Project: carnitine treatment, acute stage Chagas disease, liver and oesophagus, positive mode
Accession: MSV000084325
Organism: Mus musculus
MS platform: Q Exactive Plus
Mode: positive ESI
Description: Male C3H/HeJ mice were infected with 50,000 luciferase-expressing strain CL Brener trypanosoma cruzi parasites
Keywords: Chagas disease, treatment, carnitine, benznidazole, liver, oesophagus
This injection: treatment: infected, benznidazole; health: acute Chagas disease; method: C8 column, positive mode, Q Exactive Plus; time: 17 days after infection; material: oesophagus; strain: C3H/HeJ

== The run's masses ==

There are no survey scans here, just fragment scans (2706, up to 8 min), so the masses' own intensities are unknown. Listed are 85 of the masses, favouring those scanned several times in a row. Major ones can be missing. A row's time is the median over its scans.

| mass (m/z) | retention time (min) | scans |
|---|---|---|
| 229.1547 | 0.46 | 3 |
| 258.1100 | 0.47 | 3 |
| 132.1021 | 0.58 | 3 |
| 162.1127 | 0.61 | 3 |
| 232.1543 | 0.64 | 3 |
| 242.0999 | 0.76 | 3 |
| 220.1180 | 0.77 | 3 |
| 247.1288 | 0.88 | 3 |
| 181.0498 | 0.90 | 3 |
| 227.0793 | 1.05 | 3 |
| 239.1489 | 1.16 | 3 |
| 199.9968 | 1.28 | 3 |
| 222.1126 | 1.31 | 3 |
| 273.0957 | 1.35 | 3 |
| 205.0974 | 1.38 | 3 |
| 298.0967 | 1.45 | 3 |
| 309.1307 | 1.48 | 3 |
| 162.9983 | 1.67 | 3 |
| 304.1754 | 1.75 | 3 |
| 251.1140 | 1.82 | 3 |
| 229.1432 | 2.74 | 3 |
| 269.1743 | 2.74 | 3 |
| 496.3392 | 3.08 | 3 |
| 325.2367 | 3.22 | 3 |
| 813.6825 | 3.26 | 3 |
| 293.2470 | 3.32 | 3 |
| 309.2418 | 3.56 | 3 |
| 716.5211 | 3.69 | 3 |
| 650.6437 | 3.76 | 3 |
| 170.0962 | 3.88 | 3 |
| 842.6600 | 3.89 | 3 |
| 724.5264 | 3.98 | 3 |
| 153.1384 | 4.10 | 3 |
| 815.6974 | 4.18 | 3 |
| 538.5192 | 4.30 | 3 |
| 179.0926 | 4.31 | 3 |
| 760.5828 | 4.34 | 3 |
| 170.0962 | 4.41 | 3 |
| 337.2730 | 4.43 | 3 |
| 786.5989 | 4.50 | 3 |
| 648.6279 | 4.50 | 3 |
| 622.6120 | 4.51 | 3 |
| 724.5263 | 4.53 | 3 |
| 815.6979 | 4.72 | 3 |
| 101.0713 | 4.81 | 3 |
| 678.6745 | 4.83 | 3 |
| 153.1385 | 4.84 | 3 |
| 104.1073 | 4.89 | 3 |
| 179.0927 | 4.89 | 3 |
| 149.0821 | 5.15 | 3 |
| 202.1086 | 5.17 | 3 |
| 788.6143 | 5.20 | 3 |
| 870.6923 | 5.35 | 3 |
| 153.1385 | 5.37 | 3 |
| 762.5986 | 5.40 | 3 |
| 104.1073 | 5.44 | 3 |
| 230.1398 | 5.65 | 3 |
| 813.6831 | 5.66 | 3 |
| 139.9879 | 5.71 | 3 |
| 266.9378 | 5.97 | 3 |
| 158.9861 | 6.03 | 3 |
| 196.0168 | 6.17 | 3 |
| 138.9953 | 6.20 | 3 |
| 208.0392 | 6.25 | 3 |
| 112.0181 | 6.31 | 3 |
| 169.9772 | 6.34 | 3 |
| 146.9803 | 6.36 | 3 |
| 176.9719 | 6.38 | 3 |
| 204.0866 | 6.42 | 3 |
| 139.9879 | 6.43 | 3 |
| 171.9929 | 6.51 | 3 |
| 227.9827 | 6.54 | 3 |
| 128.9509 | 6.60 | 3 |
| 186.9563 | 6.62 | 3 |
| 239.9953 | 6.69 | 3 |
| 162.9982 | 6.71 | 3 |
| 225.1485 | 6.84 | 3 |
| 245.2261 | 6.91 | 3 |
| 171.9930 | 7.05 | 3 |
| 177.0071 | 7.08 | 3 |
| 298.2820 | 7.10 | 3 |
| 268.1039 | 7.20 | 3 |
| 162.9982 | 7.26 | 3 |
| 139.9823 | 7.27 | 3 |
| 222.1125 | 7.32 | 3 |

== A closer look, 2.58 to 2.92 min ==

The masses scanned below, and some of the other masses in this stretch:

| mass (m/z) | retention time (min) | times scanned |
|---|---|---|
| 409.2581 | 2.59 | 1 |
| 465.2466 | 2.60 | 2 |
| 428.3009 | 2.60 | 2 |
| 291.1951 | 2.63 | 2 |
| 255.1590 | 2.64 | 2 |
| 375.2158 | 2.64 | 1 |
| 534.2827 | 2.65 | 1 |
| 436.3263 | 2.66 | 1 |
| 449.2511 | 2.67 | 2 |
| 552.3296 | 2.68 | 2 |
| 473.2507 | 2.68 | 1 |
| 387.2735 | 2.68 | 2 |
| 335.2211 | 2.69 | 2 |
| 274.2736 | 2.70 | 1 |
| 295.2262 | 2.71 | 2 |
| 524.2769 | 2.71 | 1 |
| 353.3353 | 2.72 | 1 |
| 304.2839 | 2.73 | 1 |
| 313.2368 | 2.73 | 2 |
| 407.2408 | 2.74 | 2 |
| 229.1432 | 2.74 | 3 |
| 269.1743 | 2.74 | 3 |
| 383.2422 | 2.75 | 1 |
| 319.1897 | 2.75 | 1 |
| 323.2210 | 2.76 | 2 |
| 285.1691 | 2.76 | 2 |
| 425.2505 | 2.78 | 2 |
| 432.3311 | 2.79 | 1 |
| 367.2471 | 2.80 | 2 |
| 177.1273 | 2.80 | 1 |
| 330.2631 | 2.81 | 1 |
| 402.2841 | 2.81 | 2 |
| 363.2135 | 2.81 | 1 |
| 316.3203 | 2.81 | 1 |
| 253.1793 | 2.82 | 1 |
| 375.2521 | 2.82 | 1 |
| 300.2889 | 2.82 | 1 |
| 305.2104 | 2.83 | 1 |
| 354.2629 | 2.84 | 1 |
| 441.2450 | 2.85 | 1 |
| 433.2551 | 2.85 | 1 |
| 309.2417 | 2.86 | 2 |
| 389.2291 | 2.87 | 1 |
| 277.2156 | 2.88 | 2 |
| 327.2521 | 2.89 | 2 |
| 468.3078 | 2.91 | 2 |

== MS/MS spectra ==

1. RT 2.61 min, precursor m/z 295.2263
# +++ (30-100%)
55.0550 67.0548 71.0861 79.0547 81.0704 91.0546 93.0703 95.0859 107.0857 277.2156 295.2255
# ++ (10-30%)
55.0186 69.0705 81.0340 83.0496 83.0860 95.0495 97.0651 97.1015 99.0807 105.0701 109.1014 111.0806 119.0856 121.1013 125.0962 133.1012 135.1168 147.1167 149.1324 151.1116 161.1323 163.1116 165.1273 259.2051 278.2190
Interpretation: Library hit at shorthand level: FA 18:3;O | C18H30O3 | [M+H]+.
Assigned peaks:
- 55.0550 C4H7+
- 67.0548 C5H7+
- 69.0705 C5H9+
- 71.0861 C5H11+
- 79.0547 C6H7+
- 81.0340 C5H5O+
- 81.0704 C6H9+
- 83.0496 C5H7O+
- 83.0860 C6H11+
- 91.0546 C7H7+
- 93.0703 C7H9+
- 95.0495 C6H7O+
- 95.0859 C7H11+
- 97.0651 C6H9O+
- 97.1015 C7H13+
- 99.0807 C6H11O+
- 105.0701 C8H9+
- 107.0857 C8H11+
- 109.1014 C8H13+
- 119.0856 C9H11+
- 121.1013 C9H13+
- 125.0962 C8H13O+
- 133.1012 C10H13+
- 135.1168 C10H15+
- 147.1167 C11H15+
- 149.1324 C11H17+
- 151.1116 C10H15O+
- 161.1323 C12H17+
- 163.1116 C11H15O+
- 165.1273 C11H17O+
- 277.2156 C18H29O2+ (loss of H2O)
- 295.2255 precursor

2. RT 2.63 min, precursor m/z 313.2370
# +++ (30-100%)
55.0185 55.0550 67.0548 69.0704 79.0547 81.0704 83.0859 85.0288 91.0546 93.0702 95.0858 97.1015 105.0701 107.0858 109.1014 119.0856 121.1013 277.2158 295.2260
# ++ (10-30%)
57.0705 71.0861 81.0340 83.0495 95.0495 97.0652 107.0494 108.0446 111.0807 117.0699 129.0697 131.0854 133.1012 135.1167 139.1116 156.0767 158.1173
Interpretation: Likely formula C18H32O4 ([M+H]+, ion C18H33O4+).
Assigned peaks:
- 55.0185 C3H3O+
- 55.0550 C4H7+
- 57.0705 C4H9+
- 67.0548 C5H7+
- 69.0704 C5H9+
- 71.0861 C5H11+
- 79.0547 C6H7+
- 81.0340 C5H5O+
- 81.0704 C6H9+
- 83.0495 C5H7O+
- 83.0859 C6H11+
- 85.0288 C4H5O2+
- 91.0546 C7H7+
- 93.0702 C7H9+
- 95.0495 C6H7O+
- 95.0858 C7H11+
- 97.0652 C6H9O+
- 97.1015 C7H13+
- 105.0701 C8H9+
- 107.0494 C7H7O+
- 107.0858 C8H11+
- 109.1014 C8H13+
- 111.0807 C7H11O+
- 117.0699 C9H9+
- 119.0856 C9H11+
- 121.1013 C9H13+
- 129.0697 C10H9+
- 131.0854 C10H11+
- 133.1012 C10H13+
- 135.1167 C10H15+
- 139.1116 C9H15O+
- 277.2158 C18H29O2+ (loss of 2 H2O)

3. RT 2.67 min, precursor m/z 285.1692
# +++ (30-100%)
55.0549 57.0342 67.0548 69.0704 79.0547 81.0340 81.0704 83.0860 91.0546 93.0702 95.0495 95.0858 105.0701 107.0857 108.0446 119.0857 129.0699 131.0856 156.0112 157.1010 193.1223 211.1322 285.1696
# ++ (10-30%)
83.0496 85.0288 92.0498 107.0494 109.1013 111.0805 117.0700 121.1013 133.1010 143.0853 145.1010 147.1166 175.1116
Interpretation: Ion formula C15H25O5+; adduct and structure open.
Assigned peaks:
- 55.0549 C4H7+
- 57.0342 C3H5O+
- 67.0548 C5H7+
- 69.0704 C5H9+
- 79.0547 C6H7+
- 81.0340 C5H5O+
- 81.0704 C6H9+
- 83.0496 C5H7O+
- 83.0860 C6H11+
- 85.0288 C4H5O2+
- 91.0546 C7H7+
- 93.0702 C7H9+
- 95.0495 C6H7O+
- 95.0858 C7H11+
- 105.0701 C8H9+
- 107.0494 C7H7O+
- 107.0857 C8H11+
- 109.1013 C8H13+
- 111.0805 C7H11O+
- 117.0700 C9H9+
- 119.0857 C9H11+
- 121.1013 C9H13+
- 129.0699 C10H9+
- 131.0856 C10H11+
- 133.1010 C10H13+
- 143.0853 C11H11+
- 145.1010 C11H13+
- 147.1166 C11H15+
- 157.1010 C12H13+
- 175.1116 C12H15O+
- 193.1223 C12H17O2+ (loss of C3H8O3)
- 285.1696 precursor
Candidates for C15H24O5 [M+H]+, with the chance of each:
- 20% CCC=CCC1C(=O)CCC1CC(=O)OCC(O)CO
- 15% O=C(CCCCCCCc1ccco1)OCC(O)CO (in silico)
- 65% not listed

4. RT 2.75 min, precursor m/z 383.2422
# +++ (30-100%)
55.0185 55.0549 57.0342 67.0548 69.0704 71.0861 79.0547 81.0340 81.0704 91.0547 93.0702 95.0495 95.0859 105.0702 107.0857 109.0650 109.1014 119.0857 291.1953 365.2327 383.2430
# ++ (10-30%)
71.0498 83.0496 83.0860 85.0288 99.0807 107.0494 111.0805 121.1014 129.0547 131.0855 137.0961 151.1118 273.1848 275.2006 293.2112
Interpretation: Ion formula C21H35O6+; adduct and structure open.
Assigned peaks:
- 55.0185 C3H3O+
- 55.0549 C4H7+
- 57.0342 C3H5O+
- 67.0548 C5H7+
- 69.0704 C5H9+
- 71.0498 C4H7O+
- 71.0861 C5H11+
- 79.0547 C6H7+
- 81.0340 C5H5O+
- 81.0704 C6H9+
- 83.0496 C5H7O+
- 83.0860 C6H11+
- 85.0288 C4H5O2+
- 91.0547 C7H7+
- 93.0702 C7H9+
- 95.0495 C6H7O+
- 95.0859 C7H11+
- 99.0807 C6H11O+
- 105.0702 C8H9+
- 107.0494 C7H7O+
- 107.0857 C8H11+
- 109.0650 C7H9O+
- 109.1014 C8H13+
- 111.0805 C7H11O+
- 119.0857 C9H11+
- 121.1014 C9H13+
- 129.0547 C6H9O3+
- 131.0855 C10H11+
- 137.0961 C9H13O+
- 151.1118 C10H15O+
- 273.1848 C18H25O2+
- 275.2006 C18H27O2+
- 291.1953 C18H27O3+ (loss of C3H8O3)
- 293.2112 C18H29O3+ (loss of C3H6O3)
- 365.2327 C21H33O5+ (loss of H2O)
- 383.2430 precursor

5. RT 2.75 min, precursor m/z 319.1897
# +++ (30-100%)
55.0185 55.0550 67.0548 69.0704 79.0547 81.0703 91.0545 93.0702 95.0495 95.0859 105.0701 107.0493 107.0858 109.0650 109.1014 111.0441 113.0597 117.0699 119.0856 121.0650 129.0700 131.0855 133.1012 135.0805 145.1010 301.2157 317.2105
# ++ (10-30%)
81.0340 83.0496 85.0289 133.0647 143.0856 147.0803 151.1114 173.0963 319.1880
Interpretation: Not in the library, but it fragments like 7-ethenyl-1,4a,7-trimethyl-6-oxo-2,3,4,8,8a,9,10,10a-octahydrophenanthrene-1-carboxylic acid (C=CC1(C)CC2CCC3C(C)(C(=O)O)CCCC3(C)C2=CC1=O) offset by +1.9793 = +O -CH2. Ion C19H27O4+, neutral C19H26O4. Treat the relationship as a lead only.
Assigned peaks:
- 55.0185 C3H3O+
- 55.0550 C4H7+
- 67.0548 C5H7+
- 69.0704 C5H9+
- 79.0547 C6H7+
- 81.0340 C5H5O+
- 81.0703 C6H9+
- 83.0496 C5H7O+
- 91.0545 C7H7+
- 93.0702 C7H9+
- 95.0495 C6H7O+
- 95.0859 C7H11+
- 105.0701 C8H9+
- 107.0493 C7H7O+
- 107.0858 C8H11+
- 109.0650 C7H9O+
- 109.1014 C8H13+
- 111.0441 C6H7O2+
- 117.0699 C9H9+
- 119.0856 C9H11+
- 121.0650 C8H9O+
- 129.0700 C10H9+
- 131.0855 C10H11+
- 133.0647 C9H9O+
- 133.1012 C10H13+
- 135.0805 C9H11O+
- 143.0856 C11H11+
- 145.1010 C11H13+
- 147.0803 C10H11O+
- 173.0963 C12H13O+
- 319.1880 precursor

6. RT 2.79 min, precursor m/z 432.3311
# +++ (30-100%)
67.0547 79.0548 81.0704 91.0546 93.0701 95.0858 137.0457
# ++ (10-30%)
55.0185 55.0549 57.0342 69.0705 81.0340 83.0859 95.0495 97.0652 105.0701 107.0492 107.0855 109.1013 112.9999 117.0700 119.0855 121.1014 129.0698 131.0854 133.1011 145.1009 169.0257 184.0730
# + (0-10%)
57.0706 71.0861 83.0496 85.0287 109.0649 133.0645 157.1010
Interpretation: Best ion formula, uncertain: C23H46NO6+. Another ion of the same compound would help confirm this.
Assigned peaks:
- 55.0185 C3H3O+
- 55.0549 C4H7+
- 57.0342 C3H5O+
- 57.0706 C4H9+
- 67.0547 C5H7+
- 69.0705 C5H9+
- 71.0861 C5H11+
- 79.0548 C6H7+
- 81.0340 C5H5O+
- 81.0704 C6H9+
- 83.0496 C5H7O+
- 83.0859 C6H11+
- 85.0287 C4H5O2+
- 91.0546 C7H7+
- 93.0701 C7H9+
- 95.0495 C6H7O+
- 95.0858 C7H11+
- 97.0652 C6H9O+
- 105.0701 C8H9+
- 107.0492 C7H7O+
- 107.0855 C8H11+
- 109.0649 C7H9O+
- 109.1013 C8H13+
- 117.0700 C9H9+
- 119.0855 C9H11+
- 121.1014 C9H13+
- 129.0698 C10H9+
- 131.0854 C10H11+
- 133.0645 C9H9O+
- 133.1011 C10H13+
- 137.0457 C4H9O5+
- 145.1009 C11H13+
- 157.1010 C12H13+

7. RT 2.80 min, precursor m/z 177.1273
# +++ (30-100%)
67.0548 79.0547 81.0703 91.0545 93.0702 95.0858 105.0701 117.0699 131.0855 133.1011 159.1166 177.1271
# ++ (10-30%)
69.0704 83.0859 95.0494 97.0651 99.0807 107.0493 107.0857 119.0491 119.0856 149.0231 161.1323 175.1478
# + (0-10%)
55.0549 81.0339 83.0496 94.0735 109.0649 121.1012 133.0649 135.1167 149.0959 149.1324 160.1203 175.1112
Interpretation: Ion formula C12H17O+; adduct and structure open.
Assigned peaks:
- 55.0549 C4H7+
- 67.0548 C5H7+
- 69.0704 C5H9+
- 79.0547 C6H7+ (loss of C6H10O)
- 81.0339 C5H5O+ (loss of C7H12)
- 81.0703 C6H9+ (loss of C6H8O)
- 83.0496 C5H7O+ (loss of C7H10)
- 83.0859 C6H11+ (loss of C6H6O)
- 91.0545 C7H7+ (loss of C5H10O)
- 93.0702 C7H9+ (loss of C5H8O)
- 95.0494 C6H7O+ (loss of C6H10)
- 95.0858 C7H11+ (loss of C5H6O)
- 97.0651 C6H9O+ (loss of C6H8)
- 99.0807 C6H11O+ (loss of C6H6)
- 105.0701 C8H9+ (loss of C4H8O)
- 107.0493 C7H7O+ (loss of C5H10)
- 107.0857 C8H11+ (loss of C4H6O)
- 109.0649 C7H9O+ (loss of C5H8)
- 117.0699 C9H9+ (loss of C3H8O)
- 119.0491 C8H7O+ (loss of C4H10)
- 119.0856 C9H11+ (loss of C3H6O)
- 121.1012 C9H13+ (loss of C3H4O)
- 131.0855 C10H11+ (loss of C2H6O)
- 133.0649 C9H9O+ (loss of C3H8)
- 133.1011 C10H13+ (loss of C2H4O)
- 135.1167 C10H15+ (loss of C2H2O)
- 149.0959 C10H13O+ (loss of C2H4)
- 149.1324 C11H17+ (loss of CO)
- 159.1166 C12H15+ (loss of H2O)
- 177.1271 precursor

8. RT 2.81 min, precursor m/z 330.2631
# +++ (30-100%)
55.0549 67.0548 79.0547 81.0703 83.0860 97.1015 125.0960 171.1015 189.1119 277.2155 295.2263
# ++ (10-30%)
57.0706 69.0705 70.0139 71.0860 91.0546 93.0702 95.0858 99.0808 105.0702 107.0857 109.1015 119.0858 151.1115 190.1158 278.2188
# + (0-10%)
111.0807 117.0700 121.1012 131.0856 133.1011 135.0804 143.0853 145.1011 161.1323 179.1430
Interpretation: Appears at about the same time as scan 2, and together they fit one molecule, C18H32O4, as [M+H]+ there and [M+NH4]+ here. The ion is then C18H36NO4+.
Assigned peaks:
- 55.0549 C4H7+
- 57.0706 C4H9+
- 67.0548 C5H7+
- 69.0705 C5H9+
- 71.0860 C5H11+
- 79.0547 C6H7+
- 81.0703 C6H9+
- 83.0860 C6H11+
- 91.0546 C7H7+
- 93.0702 C7H9+
- 95.0858 C7H11+
- 97.1015 C7H13+
- 99.0808 C6H11O+
- 105.0702 C8H9+
- 107.0857 C8H11+
- 109.1015 C8H13+
- 111.0807 C7H11O+
- 117.0700 C9H9+
- 119.0858 C9H11+
- 121.1012 C9H13+
- 125.0960 C8H13O+
- 131.0856 C10H11+
- 133.1011 C10H13+
- 135.0804 C9H11O+
- 143.0853 C11H11+
- 145.1011 C11H13+
- 151.1115 C10H15O+
- 161.1323 C12H17+
- 171.1015 C9H15O3+
- 179.1430 C12H19O+
- 189.1119 C9H17O4+
- 295.2263 C18H31O3+ (loss of H2O + NH3)

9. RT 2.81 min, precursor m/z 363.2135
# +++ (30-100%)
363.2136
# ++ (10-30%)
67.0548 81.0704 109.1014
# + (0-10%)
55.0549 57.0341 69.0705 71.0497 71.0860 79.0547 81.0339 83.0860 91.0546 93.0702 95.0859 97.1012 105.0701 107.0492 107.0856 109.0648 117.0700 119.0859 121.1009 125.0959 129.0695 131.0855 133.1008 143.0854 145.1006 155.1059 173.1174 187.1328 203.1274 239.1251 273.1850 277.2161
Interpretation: Ion formula C19H32NaO5+; adduct and structure open. Another ion of the same compound would help confirm this.
Assigned peaks:
- 55.0549 C4H7+
- 57.0341 C3H5O+
- 67.0548 C5H7+
- 69.0705 C5H9+
- 71.0497 C4H7O+
- 71.0860 C5H11+
- 79.0547 C6H7+
- 81.0339 C5H5O+
- 81.0704 C6H9+
- 83.0860 C6H11+
- 91.0546 C7H7+
- 93.0702 C7H9+
- 95.0859 C7H11+
- 97.1012 C7H13+
- 105.0701 C8H9+
- 107.0492 C7H7O+
- 107.0856 C8H11+
- 109.0648 C7H9O+
- 109.1014 C8H13+
- 117.0700 C9H9+
- 119.0859 C9H11+
- 121.1009 C9H13+
- 125.0959 C8H13O+
- 129.0695 C10H9+
- 131.0855 C10H11+
- 133.1008 C10H13+
- 143.0854 C11H11+
- 145.1006 C11H13+
- 173.1174 C9H17O3+
- 187.1328 C10H19O3+
- 203.1274 C10H19O4+
- 239.1251 C11H20NaO4+
- 273.1850 C18H25O2+
- 277.2161 C18H29O2+ (loss of CH3NaO3)
- 363.2136 precursor

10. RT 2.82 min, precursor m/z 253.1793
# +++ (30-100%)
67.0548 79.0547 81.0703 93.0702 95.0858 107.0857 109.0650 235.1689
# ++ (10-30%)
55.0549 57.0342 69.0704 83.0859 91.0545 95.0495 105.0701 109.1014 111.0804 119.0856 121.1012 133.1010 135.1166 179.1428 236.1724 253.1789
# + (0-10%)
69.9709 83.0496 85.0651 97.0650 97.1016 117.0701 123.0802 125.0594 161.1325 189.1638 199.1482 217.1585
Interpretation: Ion formula C15H25O3+; adduct and structure open.
Assigned peaks:
- 55.0549 C4H7+
- 57.0342 C3H5O+
- 67.0548 C5H7+
- 69.0704 C5H9+
- 79.0547 C6H7+
- 81.0703 C6H9+
- 83.0496 C5H7O+
- 83.0859 C6H11+
- 85.0651 C5H9O+
- 91.0545 C7H7+
- 93.0702 C7H9+
- 95.0495 C6H7O+
- 95.0858 C7H11+
- 97.0650 C6H9O+
- 97.1016 C7H13+
- 105.0701 C8H9+
- 107.0857 C8H11+
- 109.0650 C7H9O+
- 109.1014 C8H13+
- 111.0804 C7H11O+
- 117.0701 C9H9+
- 119.0856 C9H11+
- 121.1012 C9H13+
- 123.0802 C8H11O+
- 125.0594 C7H9O2+
- 133.1010 C10H13+
- 135.1166 C10H15+
- 161.1325 C12H17+ (loss of C3H8O3)
- 179.1428 C12H19O+ (loss of C3H6O2)
- 189.1638 C14H21+ (loss of CH2O2 + H2O)
- 199.1482 C15H19+ (loss of 3 H2O)
- 217.1585 C15H21O+ (loss of 2 H2O)
- 235.1689 C15H23O2+ (loss of H2O)
- 253.1789 precursor

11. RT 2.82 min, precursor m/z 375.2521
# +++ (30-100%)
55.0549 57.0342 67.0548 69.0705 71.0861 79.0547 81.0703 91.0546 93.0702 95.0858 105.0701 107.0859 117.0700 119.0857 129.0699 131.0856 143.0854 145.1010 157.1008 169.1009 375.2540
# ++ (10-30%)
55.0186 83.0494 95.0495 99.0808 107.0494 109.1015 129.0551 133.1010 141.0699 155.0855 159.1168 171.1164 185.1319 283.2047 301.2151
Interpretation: Ion formula C23H35O4+; adduct and structure open.
Assigned peaks:
- 55.0186 C3H3O+
- 55.0549 C4H7+
- 57.0342 C3H5O+
- 67.0548 C5H7+
- 69.0705 C5H9+
- 71.0861 C5H11+
- 79.0547 C6H7+
- 81.0703 C6H9+
- 83.0494 C5H7O+
- 91.0546 C7H7+
- 93.0702 C7H9+
- 95.0495 C6H7O+
- 95.0858 C7H11+
- 99.0808 C6H11O+
- 105.0701 C8H9+
- 107.0494 C7H7O+
- 107.0859 C8H11+
- 109.1015 C8H13+
- 117.0700 C9H9+
- 119.0857 C9H11+
- 129.0551 C6H9O3+
- 129.0699 C10H9+
- 131.0856 C10H11+
- 133.1010 C10H13+
- 141.0699 C11H9+
- 143.0854 C11H11+
- 145.1010 C11H13+
- 155.0855 C12H11+
- 157.1008 C12H13+
- 159.1168 C12H15+
- 169.1009 C13H13+
- 171.1164 C13H15+
- 375.2540 precursor

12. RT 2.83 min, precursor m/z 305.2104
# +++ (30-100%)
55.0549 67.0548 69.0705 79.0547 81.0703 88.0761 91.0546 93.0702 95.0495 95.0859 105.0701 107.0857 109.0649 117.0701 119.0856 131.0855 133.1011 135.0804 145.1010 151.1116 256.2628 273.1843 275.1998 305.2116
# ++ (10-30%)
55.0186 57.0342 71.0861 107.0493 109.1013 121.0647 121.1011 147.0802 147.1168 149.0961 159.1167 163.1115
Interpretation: Ion formula C19H29O3+; adduct and structure open.
Assigned peaks:
- 55.0186 C3H3O+
- 55.0549 C4H7+
- 57.0342 C3H5O+
- 67.0548 C5H7+
- 69.0705 C5H9+
- 71.0861 C5H11+
- 79.0547 C6H7+
- 81.0703 C6H9+
- 91.0546 C7H7+
- 93.0702 C7H9+
- 95.0495 C6H7O+
- 95.0859 C7H11+
- 105.0701 C8H9+
- 107.0493 C7H7O+
- 107.0857 C8H11+
- 109.0649 C7H9O+
- 109.1013 C8H13+
- 117.0701 C9H9+
- 119.0856 C9H11+
- 121.0647 C8H9O+
- 121.1011 C9H13+
- 131.0855 C10H11+
- 133.1011 C10H13+
- 135.0804 C9H11O+
- 145.1010 C11H13+
- 147.0802 C10H11O+
- 147.1168 C11H15+
- 149.0961 C10H13O+
- 151.1116 C10H15O+
- 159.1167 C12H15+
- 163.1115 C11H15O+
- 305.2116 precursor

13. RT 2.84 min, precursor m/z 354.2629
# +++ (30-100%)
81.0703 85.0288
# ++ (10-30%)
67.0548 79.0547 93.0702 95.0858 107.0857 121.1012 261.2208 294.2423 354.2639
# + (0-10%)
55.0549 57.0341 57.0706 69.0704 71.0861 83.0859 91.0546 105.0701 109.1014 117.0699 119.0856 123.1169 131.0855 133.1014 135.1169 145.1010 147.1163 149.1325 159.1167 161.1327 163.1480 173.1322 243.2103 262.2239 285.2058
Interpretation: Ion formula C20H36NO4+; adduct and structure open.
Assigned peaks:
- 55.0549 C4H7+
- 57.0341 C3H5O+
- 57.0706 C4H9+
- 67.0548 C5H7+
- 69.0704 C5H9+
- 71.0861 C5H11+
- 79.0547 C6H7+
- 81.0703 C6H9+
- 83.0859 C6H11+
- 85.0288 C4H5O2+
- 91.0546 C7H7+
- 93.0702 C7H9+
- 95.0858 C7H11+
- 105.0701 C8H9+
- 107.0857 C8H11+
- 109.1014 C8H13+
- 119.0856 C9H11+
- 121.1012 C9H13+
- 123.1169 C9H15+
- 131.0855 C10H11+
- 133.1014 C10H13+
- 135.1169 C10H15+
- 145.1010 C11H13+
- 147.1163 C11H15+
- 149.1325 C11H17+
- 159.1167 C12H15+
- 161.1327 C12H17+
- 163.1480 C12H19+
- 173.1322 C13H17+
- 243.2103 C18H27+
- 261.2208 C18H29O+ (loss of C2H7NO3)
- 285.2058 C16H29O4+ (loss of C4H7N)
- 294.2423 C18H32NO2+ (loss of C2H4O2)
- 354.2639 precursor

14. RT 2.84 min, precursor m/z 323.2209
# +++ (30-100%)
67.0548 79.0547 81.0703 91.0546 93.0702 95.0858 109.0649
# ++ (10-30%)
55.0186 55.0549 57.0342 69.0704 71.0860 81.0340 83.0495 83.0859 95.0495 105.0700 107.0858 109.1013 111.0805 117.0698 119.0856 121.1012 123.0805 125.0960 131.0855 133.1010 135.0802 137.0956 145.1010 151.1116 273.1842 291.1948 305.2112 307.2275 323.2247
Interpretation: Ion formula C19H31O4+; adduct and structure open.
Assigned peaks:
- 55.0186 C3H3O+
- 55.0549 C4H7+
- 57.0342 C3H5O+
- 67.0548 C5H7+
- 69.0704 C5H9+
- 71.0860 C5H11+
- 79.0547 C6H7+
- 81.0340 C5H5O+
- 81.0703 C6H9+
- 83.0495 C5H7O+
- 83.0859 C6H11+
- 91.0546 C7H7+
- 93.0702 C7H9+
- 95.0495 C6H7O+
- 95.0858 C7H11+
- 105.0700 C8H9+
- 107.0858 C8H11+
- 109.0649 C7H9O+
- 109.1013 C8H13+
- 111.0805 C7H11O+
- 117.0698 C9H9+
- 119.0856 C9H11+
- 121.1012 C9H13+
- 123.0805 C8H11O+
- 125.0960 C8H13O+
- 131.0855 C10H11+
- 133.1010 C10H13+
- 135.0802 C9H11O+
- 137.0956 C9H13O+
- 145.1010 C11H13+
- 151.1116 C10H15O+
- 305.2112 C19H29O3+ (loss of H2O)
- 323.2247 precursor

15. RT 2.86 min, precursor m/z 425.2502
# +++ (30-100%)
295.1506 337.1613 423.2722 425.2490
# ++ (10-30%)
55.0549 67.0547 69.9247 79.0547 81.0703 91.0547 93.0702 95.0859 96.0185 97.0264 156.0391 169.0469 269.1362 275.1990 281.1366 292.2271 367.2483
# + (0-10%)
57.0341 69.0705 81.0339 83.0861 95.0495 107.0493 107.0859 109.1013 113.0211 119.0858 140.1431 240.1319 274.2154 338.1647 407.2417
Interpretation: Fragments with one fitting formula: 140.1431 C9H18N+, 107.0859 C8H11+, 107.0493 C7H7O+, 95.0859 C7H11+, 93.0702 C7H9+, 91.0547 C7H7+, 83.0861 C6H11+, 81.0703 C6H9+, 81.0339 C5H5O+, 79.0547 C6H7+, 69.0705 C5H9+, 67.0547 C5H7+, 55.0549 C4H7+. No formula scored well. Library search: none.

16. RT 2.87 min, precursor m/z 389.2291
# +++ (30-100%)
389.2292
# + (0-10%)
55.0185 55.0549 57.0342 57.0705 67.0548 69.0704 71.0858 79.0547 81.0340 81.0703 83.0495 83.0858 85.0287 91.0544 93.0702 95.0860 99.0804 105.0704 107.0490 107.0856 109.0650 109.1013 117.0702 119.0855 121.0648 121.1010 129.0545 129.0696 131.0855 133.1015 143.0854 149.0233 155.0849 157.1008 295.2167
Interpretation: Likely formula C21H34O5 ([M+Na]+, ion C21H34NaO5+).
Assigned peaks:
- 55.0185 C3H3O+
- 55.0549 C4H7+
- 57.0342 C3H5O+
- 57.0705 C4H9+
- 67.0548 C5H7+
- 69.0704 C5H9+
- 71.0858 C5H11+
- 79.0547 C6H7+
- 81.0340 C5H5O+
- 81.0703 C6H9+
- 83.0495 C5H7O+
- 83.0858 C6H11+
- 85.0287 C4H5O2+
- 91.0544 C7H7+
- 93.0702 C7H9+
- 95.0860 C7H11+
- 99.0804 C6H11O+
- 105.0704 C8H9+
- 107.0490 C7H7O+
- 107.0856 C8H11+
- 109.0650 C7H9O+
- 109.1013 C8H13+
- 117.0702 C9H9+
- 119.0855 C9H11+
- 121.0648 C8H9O+
- 121.1010 C9H13+
- 129.0545 C6H9O3+
- 129.0696 C10H9+
- 131.0855 C10H11+
- 133.1015 C10H13+
- 143.0854 C11H11+
- 149.0233 C8H5O3+
- 155.0849 C12H11+
- 157.1008 C12H13+
- 389.2292 precursor

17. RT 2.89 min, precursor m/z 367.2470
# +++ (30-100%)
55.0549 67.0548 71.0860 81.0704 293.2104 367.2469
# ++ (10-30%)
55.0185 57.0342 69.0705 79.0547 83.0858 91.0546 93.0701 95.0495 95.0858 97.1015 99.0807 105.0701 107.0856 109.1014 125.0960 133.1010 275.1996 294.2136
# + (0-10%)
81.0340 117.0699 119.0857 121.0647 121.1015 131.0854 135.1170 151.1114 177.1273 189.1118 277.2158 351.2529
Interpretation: Comes out with scan 16, and together they fit one molecule, C21H34O5, as [M+Na]+ there and [M+H]+ here. The ion is then C21H35O5+.
Assigned peaks:
- 55.0185 C3H3O+
- 55.0549 C4H7+
- 57.0342 C3H5O+
- 67.0548 C5H7+
- 69.0705 C5H9+
- 71.0860 C5H11+
- 79.0547 C6H7+
- 81.0340 C5H5O+
- 81.0704 C6H9+
- 83.0858 C6H11+
- 91.0546 C7H7+
- 93.0701 C7H9+
- 95.0495 C6H7O+
- 95.0858 C7H11+
- 97.1015 C7H13+
- 99.0807 C6H11O+
- 105.0701 C8H9+
- 107.0856 C8H11+
- 109.1014 C8H13+
- 117.0699 C9H9+
- 119.0857 C9H11+
- 121.0647 C8H9O+
- 121.1015 C9H13+
- 125.0960 C8H13O+
- 131.0854 C10H11+
- 133.1010 C10H13+
- 135.1170 C10H15+
- 151.1114 C10H15O+
- 177.1273 C12H17O+
- 189.1118 C9H17O4+
- 277.2158 C18H29O2+ (loss of C3H6O3)
- 367.2469 precursor

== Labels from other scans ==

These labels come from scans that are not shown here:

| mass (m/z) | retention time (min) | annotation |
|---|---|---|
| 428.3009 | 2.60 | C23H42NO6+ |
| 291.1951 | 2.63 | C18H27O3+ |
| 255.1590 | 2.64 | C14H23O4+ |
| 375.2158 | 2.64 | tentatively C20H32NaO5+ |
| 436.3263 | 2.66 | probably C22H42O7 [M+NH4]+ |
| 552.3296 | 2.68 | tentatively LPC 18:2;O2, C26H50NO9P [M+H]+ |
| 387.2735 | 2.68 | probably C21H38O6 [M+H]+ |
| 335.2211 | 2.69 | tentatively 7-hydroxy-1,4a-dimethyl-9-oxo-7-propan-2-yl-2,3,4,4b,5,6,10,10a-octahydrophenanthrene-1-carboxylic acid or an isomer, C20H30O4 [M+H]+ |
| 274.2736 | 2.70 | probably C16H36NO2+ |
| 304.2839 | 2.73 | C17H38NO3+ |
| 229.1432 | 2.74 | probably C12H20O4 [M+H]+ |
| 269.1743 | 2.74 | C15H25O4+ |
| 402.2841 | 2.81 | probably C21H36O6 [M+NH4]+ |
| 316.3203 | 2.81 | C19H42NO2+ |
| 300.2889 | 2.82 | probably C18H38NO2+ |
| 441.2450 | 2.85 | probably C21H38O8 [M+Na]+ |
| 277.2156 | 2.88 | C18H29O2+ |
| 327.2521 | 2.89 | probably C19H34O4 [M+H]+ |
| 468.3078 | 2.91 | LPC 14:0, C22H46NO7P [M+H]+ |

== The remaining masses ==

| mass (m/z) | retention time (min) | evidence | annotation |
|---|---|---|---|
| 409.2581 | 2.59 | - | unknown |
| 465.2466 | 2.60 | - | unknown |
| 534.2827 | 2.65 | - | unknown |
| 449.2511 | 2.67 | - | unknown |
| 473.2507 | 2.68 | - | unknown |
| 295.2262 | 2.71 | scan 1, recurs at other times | putatively FA 18:3;O, C18H30O3 [M+H]+ (perhaps background, or a peak's tail) |
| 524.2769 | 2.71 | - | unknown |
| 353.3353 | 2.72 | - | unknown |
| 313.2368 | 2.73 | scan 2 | probably C18H32O4 [M+H]+ |
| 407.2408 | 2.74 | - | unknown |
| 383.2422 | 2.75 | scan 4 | C21H35O6+ |
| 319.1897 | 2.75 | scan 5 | C19H27O4+ |
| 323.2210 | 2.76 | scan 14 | C19H31O4+ |
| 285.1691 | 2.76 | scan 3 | C15H25O5+ |
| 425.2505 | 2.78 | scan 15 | unknown |
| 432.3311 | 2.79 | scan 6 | tentatively C23H46NO6+ |
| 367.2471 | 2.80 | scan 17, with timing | probably [M+H]+ of the molecule that gives 389.2291 (C21H34O5) |
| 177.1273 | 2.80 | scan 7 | C12H17O+ |
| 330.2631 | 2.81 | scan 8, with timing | probably [M+NH4]+ of the molecule that gives 313.2368 (C18H32O4) |
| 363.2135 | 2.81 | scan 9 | probably C19H32NaO5+ |
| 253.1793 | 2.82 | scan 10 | C15H25O3+ |
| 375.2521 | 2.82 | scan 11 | C23H35O4+ |
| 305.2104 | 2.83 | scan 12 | C19H29O3+ |
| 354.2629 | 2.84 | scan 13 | C20H36NO4+ |
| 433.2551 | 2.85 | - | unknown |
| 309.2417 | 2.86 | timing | probably [M+H-H2O]+ of the molecule that gives 327.2521 (C19H34O4) |
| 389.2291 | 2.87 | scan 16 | probably C21H34O5 [M+Na]+ |

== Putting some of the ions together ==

- At 2.73 min, 2 masses probably come from one molecule, C18H32O4: 313.2368 [M+H]+ and 330.2631 [M+NH4]+.
- At 2.87 min, 2 masses probably come from one molecule, C21H34O5: 389.2291 [M+Na]+ and 367.2471 [M+H]+.
- At 2.89 min, 2 masses probably come from one molecule, C19H34O4: 327.2521 [M+H]+ and 309.2417 [M+H-H2O]+.